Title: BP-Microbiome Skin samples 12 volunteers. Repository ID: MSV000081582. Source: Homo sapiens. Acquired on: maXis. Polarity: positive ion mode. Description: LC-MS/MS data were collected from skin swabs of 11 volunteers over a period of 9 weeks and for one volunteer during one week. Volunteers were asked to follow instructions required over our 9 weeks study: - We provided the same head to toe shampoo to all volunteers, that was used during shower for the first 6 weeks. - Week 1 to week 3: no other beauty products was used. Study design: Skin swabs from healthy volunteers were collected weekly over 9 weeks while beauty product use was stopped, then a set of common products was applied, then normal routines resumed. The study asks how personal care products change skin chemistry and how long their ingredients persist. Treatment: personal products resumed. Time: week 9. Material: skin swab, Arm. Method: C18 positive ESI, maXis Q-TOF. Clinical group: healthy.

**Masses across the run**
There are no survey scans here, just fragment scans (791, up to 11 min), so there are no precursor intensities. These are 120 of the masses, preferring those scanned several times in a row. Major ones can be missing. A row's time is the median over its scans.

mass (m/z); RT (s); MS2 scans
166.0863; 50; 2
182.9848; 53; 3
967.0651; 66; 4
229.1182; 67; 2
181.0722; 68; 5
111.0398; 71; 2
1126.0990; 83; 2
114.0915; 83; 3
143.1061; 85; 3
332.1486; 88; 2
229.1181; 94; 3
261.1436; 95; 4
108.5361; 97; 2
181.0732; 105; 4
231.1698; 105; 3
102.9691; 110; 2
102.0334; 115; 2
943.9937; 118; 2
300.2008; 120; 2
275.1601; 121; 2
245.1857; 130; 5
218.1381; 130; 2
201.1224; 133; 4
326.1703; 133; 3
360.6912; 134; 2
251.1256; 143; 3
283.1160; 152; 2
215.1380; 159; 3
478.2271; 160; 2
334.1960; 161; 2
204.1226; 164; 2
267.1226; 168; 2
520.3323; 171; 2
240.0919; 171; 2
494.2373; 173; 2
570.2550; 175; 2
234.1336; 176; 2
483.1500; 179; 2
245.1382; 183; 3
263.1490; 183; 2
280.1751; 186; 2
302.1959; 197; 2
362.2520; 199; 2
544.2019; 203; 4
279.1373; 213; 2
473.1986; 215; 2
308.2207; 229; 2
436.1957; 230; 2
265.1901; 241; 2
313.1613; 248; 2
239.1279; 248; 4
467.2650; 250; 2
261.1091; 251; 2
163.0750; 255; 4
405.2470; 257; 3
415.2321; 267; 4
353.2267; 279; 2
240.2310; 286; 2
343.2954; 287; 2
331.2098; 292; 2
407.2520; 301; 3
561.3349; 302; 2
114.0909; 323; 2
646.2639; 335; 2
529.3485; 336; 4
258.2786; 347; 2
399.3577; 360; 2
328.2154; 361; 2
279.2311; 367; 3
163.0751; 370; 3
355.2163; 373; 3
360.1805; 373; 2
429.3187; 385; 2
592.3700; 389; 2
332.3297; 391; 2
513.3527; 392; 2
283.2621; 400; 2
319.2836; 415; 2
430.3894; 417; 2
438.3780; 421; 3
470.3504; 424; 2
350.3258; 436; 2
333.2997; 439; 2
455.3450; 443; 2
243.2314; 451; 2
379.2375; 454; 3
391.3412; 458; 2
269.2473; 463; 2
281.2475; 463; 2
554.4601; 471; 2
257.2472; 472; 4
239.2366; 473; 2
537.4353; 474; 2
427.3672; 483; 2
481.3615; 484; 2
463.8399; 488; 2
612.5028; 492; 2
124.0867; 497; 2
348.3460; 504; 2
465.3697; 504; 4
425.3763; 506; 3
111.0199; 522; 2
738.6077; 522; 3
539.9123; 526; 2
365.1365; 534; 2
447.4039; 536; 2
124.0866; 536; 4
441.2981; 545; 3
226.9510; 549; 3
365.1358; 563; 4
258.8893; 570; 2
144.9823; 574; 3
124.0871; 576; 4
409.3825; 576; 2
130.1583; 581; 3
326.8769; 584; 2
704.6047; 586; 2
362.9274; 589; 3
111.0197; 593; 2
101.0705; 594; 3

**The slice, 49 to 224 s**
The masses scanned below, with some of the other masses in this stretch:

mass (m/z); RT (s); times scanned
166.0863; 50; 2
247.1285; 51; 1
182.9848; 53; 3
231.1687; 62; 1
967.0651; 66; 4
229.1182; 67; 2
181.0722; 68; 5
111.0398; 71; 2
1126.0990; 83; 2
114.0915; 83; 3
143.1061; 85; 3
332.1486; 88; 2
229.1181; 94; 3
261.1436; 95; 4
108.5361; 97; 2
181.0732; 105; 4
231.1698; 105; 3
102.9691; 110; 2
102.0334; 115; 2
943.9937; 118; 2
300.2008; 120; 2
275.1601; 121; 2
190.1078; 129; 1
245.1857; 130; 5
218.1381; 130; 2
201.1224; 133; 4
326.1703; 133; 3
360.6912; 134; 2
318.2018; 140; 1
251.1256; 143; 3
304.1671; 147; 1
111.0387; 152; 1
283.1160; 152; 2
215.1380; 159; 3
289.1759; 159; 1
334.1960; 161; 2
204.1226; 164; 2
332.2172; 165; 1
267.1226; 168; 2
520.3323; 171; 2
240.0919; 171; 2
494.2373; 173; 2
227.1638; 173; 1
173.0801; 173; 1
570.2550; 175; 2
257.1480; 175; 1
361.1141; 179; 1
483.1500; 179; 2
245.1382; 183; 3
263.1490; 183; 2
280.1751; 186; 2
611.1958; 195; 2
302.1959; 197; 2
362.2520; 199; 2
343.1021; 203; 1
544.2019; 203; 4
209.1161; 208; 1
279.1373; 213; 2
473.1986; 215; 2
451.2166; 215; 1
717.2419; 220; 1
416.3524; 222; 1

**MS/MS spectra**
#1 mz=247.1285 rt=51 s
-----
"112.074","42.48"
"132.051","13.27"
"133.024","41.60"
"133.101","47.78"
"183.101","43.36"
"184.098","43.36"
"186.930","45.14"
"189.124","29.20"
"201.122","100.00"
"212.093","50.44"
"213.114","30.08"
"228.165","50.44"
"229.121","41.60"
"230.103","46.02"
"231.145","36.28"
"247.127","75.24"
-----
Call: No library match. Formula: undetermined. Precursor loses NH3 to 230.103, CH2O2 to 201.122.

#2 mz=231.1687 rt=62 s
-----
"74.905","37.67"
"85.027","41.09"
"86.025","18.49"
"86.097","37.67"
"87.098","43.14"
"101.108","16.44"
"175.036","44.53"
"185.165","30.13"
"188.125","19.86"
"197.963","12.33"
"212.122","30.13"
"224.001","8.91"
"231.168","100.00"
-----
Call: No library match. Formula: undetermined.

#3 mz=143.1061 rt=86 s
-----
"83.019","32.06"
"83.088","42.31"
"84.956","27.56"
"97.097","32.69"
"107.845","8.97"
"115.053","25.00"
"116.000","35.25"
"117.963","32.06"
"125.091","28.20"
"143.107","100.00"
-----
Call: Best ion formula, uncertain: C8H15O2+. Some main peaks are unassigned, so the spectrum may be mixed.

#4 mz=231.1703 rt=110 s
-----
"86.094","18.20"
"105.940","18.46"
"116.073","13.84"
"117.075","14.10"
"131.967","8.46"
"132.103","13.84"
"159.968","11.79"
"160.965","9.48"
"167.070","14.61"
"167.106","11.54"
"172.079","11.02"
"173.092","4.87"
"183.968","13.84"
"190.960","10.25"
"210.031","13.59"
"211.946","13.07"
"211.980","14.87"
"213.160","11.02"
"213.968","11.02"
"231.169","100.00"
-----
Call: Best ion formula, uncertain: C11H23N2O3+. This spectrum alone may not be enough to confirm it. Some main peaks are unassigned, so the spectrum may be mixed.

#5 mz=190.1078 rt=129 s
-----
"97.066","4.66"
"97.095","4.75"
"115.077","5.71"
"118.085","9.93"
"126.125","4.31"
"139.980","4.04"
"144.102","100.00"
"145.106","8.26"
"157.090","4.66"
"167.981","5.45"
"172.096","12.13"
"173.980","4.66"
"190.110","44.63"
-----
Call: Composition C8H16NO4+; not identified further. (p = 0.98). Class: Carboxylic acids and derivatives. This scan alone may not settle the call.
Fragment ions: m/z 97.066 C6H9O+; m/z 118.085 C5H12NO2+; m/z 144.102 C7H14NO2+; m/z 172.096 C8H14NO3+

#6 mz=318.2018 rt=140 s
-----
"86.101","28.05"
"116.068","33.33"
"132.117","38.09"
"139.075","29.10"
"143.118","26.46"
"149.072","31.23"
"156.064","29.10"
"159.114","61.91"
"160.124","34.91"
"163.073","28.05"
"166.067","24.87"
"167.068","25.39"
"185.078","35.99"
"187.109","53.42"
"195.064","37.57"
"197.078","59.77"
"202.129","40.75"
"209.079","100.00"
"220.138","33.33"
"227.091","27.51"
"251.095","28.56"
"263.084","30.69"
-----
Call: Best ion formula, uncertain: C14H28N3O5+. This spectrum alone may not be enough to confirm it. Some main peaks are unassigned, so the spectrum may be mixed.

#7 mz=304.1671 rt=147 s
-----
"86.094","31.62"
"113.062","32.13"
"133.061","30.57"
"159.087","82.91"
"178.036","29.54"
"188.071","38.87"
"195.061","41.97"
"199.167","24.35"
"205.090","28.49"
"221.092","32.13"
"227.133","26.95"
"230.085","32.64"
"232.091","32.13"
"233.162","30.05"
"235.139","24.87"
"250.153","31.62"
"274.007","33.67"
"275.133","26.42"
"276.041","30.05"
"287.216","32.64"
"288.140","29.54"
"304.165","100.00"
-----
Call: Best ion formula, uncertain: C16H22N3O3+. This scan alone may not settle the call. Some main peaks are unassigned, so the spectrum may be mixed.

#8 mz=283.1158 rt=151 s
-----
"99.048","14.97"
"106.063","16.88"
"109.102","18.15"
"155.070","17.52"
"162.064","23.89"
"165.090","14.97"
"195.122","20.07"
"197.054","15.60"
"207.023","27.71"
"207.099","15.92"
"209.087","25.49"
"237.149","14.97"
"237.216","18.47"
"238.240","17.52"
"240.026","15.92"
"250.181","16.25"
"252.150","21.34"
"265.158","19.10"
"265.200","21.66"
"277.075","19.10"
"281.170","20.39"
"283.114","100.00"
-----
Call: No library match. Formula: undetermined. By mass alone: 109.102 C8H13+.

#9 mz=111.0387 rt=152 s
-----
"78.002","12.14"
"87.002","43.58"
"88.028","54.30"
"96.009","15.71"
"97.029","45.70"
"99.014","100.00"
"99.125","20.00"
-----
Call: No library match. Formula: undetermined.

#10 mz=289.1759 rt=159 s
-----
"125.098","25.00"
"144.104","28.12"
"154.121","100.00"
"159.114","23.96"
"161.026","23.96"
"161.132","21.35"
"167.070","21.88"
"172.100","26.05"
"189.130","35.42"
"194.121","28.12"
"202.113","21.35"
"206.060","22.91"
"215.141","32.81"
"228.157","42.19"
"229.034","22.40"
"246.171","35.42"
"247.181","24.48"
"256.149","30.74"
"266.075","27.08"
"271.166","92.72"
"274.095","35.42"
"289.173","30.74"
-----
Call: Best ion formula, uncertain: C13H25N2O5+. This scan alone may not settle the call. Some main peaks are unassigned, so the spectrum may be mixed.

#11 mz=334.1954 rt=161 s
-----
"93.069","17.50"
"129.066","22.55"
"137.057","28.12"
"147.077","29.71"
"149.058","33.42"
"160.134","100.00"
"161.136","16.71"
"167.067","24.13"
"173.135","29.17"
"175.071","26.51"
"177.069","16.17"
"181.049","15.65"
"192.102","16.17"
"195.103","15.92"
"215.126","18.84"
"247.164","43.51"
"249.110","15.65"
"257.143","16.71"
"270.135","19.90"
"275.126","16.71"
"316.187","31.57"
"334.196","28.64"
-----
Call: Likely formula C14H27N3O6 ([M+H]+, ion C14H28N3O6+). This scan alone may not settle the call. (p = 0.79).
Fragment ions: m/z 93.069 C7H9+; m/z 129.066 C5H9N2O2+; m/z 147.077 C5H11N2O3+; m/z 160.134 C8H18NO2+; m/z 167.067 C4H11N2O5+; m/z 175.071 C6H11N2O4+; m/z 181.049 C9H9O4+; m/z 192.102 C11H14NO2+; m/z 195.103 C11H15O3+; m/z 247.164 C11H23N2O4+; m/z 270.135 C13H20NO5+; m/z 316.187 C14H26N3O5+; m/z 334.196 precursor

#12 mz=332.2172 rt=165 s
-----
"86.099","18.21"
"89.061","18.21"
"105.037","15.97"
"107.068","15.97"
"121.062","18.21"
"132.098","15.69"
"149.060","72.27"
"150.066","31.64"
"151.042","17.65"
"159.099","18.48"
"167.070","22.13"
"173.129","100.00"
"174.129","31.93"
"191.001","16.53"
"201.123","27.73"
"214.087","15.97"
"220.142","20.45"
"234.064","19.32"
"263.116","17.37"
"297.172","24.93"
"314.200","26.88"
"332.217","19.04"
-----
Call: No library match. Formula: undetermined. By mass alone: 89.061 C4H9O2+. Commonly read as 89.061 (polyethylene glycol unit), though other structures fit.

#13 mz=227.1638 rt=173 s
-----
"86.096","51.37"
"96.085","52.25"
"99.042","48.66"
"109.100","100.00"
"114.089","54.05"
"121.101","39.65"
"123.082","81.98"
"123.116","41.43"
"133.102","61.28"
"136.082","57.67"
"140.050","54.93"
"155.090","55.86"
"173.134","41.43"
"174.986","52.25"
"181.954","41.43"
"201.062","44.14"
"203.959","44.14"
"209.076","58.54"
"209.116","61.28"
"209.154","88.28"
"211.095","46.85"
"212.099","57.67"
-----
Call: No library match. Formula: undetermined. Precursor loses H2O to 209.154. By mass alone: 121.101 C9H13+.

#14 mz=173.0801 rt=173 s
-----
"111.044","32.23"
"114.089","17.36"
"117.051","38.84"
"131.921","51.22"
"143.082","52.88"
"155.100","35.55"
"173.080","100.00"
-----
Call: Best ion formula, uncertain: C8H13O4+. This scan alone may not settle the call. Some main peaks are unassigned, so the spectrum may be mixed.

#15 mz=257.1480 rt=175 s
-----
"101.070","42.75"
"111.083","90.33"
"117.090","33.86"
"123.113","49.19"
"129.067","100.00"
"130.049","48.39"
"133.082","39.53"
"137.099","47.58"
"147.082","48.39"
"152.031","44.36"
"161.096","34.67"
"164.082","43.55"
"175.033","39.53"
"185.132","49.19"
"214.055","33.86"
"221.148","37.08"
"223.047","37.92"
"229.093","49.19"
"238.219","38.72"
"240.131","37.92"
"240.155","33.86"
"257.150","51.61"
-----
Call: Composition C12H21N2O4+; not identified further. This scan alone may not settle the call. Some main peaks are unassigned, so the spectrum may be mixed.

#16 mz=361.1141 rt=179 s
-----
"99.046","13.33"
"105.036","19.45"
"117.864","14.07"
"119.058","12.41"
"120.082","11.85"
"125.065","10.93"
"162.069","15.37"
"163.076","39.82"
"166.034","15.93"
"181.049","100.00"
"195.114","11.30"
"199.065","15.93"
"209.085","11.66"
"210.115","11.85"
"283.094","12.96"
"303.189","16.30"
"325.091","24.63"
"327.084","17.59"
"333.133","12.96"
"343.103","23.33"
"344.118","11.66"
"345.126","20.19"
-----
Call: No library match. Formula: undetermined. Precursor loses H2O to 343.103, 2 H2O to 325.091, C6H12O6 to 181.049.

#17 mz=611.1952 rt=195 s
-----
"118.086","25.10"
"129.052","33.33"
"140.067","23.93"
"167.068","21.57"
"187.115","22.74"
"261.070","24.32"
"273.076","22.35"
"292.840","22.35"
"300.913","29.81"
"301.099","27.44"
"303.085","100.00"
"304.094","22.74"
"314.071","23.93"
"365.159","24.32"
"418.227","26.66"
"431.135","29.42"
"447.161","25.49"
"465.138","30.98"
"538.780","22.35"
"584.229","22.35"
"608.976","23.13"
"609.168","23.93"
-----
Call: [M+H]+ of C28H34O15; a weak lead is Hesperidin, COc1ccc(C2CC(=O)c3c(O)cc(OC4OC(COC5OC(C)C(O)C(O)C5O)C(O)C(O)C4O)cc3O2)cc1O or something close to it. (p = 0.57).
Fragment ions: m/z 273.076 C15H13O5+; m/z 301.099 C24H13+; m/z 303.085 C16H15O6+; m/z 365.159 C19H25O7+; m/z 431.135 C22H23O9+; m/z 447.161 C23H27O9+; m/z 465.138 C22H25O11+

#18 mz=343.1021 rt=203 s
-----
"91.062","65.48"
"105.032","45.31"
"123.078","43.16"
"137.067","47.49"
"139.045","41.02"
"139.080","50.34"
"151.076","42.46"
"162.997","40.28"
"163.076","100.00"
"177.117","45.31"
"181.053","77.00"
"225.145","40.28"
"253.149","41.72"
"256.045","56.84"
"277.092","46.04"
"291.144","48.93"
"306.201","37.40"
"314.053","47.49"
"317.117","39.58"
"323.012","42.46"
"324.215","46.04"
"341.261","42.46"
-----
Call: Best ion formula, uncertain: C15H19O9+. This spectrum alone may not be enough to confirm it. Some main peaks are unassigned, so the spectrum may be mixed.

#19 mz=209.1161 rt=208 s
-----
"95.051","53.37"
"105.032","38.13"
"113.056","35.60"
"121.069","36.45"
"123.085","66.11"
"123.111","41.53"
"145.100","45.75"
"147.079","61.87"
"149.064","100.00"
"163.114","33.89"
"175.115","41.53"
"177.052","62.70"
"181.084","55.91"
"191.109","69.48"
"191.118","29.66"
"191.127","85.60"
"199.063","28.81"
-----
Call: Best ion formula, uncertain: C12H17O3+. This scan alone may not settle the call. Some main peaks are unassigned, so the spectrum may be mixed.

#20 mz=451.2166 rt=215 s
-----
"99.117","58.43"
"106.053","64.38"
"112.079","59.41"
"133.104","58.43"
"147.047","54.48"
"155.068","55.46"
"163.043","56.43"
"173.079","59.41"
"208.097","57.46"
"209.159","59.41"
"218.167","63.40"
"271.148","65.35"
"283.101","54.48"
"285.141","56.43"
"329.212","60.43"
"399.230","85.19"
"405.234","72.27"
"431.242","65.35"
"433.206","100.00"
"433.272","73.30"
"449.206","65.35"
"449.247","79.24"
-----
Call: Composition C20H35O11+; not identified further. This scan alone may not settle the call. Some main peaks are unassigned, so the spectrum may be mixed.

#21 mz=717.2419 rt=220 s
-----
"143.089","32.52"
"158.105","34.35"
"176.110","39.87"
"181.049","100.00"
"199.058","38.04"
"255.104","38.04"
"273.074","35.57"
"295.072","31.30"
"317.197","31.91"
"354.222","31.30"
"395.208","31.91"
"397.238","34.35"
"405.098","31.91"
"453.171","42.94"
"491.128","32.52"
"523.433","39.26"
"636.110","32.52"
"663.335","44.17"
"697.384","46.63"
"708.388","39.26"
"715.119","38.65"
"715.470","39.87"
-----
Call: Best ion formula, uncertain: C35H41O16+. This ion alone may not settle the call.

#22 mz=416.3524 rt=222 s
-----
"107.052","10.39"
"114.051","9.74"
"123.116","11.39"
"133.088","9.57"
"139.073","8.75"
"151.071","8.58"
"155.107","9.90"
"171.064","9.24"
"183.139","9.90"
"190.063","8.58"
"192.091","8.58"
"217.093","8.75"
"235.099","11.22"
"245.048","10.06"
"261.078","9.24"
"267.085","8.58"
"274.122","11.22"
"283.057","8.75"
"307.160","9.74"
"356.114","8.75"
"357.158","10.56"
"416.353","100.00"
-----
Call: Best ion formula, uncertain: C27H46NO2+.

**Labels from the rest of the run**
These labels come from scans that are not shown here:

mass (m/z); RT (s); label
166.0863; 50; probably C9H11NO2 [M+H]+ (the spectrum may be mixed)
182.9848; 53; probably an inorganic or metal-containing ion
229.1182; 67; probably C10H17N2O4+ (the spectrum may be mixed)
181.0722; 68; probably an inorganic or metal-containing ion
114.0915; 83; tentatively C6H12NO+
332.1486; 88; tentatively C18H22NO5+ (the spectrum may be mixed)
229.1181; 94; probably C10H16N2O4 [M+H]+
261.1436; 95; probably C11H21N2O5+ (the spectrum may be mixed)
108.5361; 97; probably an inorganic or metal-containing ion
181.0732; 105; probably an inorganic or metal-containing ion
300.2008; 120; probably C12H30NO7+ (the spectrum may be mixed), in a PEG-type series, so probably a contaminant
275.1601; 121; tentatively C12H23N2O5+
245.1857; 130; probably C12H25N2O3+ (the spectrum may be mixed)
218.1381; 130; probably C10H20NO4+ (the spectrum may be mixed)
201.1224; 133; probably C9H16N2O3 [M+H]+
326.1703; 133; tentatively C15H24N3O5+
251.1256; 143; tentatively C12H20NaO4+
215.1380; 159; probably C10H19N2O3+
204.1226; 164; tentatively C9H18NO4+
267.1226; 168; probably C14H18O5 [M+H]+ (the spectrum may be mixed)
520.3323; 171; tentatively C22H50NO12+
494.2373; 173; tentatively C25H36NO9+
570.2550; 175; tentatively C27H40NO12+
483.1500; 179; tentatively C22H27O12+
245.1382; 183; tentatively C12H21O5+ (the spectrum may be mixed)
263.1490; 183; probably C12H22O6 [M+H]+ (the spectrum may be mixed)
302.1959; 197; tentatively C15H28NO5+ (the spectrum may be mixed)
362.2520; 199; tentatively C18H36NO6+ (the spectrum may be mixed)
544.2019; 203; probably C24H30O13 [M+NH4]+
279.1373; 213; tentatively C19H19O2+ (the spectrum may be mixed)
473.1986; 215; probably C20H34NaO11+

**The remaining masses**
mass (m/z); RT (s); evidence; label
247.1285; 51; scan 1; unknown
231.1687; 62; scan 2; unknown
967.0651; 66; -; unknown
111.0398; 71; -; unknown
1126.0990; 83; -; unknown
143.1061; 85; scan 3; tentatively C8H15O2+ (the spectrum may be mixed)
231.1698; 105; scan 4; tentatively C11H23N2O3+ (the spectrum may be mixed)
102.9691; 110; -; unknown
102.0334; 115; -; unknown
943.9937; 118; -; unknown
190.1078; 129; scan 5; probably C8H16NO4+
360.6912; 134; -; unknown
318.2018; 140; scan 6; tentatively C14H28N3O5+ (the spectrum may be mixed)
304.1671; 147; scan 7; tentatively C16H22N3O3+ (the spectrum may be mixed)
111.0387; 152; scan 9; unknown
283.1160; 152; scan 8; unknown
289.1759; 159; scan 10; tentatively C13H25N2O5+ (the spectrum may be mixed)
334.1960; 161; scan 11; probably C14H27N3O6 [M+H]+
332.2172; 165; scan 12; unknown
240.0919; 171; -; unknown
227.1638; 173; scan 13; unknown
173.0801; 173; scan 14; tentatively C8H13O4+ (the spectrum may be mixed)
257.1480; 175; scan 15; probably C12H21N2O4+ (the spectrum may be mixed)
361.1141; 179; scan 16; unknown
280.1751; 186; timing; probably [M+NH4]+ of the molecule that gives 263.1490 (C12H22O6)
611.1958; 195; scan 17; tentatively Hesperidin or an isomer, C28H34O15 [M+H]+
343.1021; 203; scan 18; tentatively C15H19O9+ (the spectrum may be mixed)
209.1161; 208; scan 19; tentatively C12H17O3+ (the spectrum may be mixed)
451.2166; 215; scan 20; probably C20H35O11+ (the spectrum may be mixed)
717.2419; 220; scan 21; tentatively C35H41O16+
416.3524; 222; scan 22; tentatively C27H46NO2+

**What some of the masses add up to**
- At 183 s, 2 masses probably come from one molecule, C12H22O6: 263.1490 [M+H]+ and 280.1751 [M+NH4]+.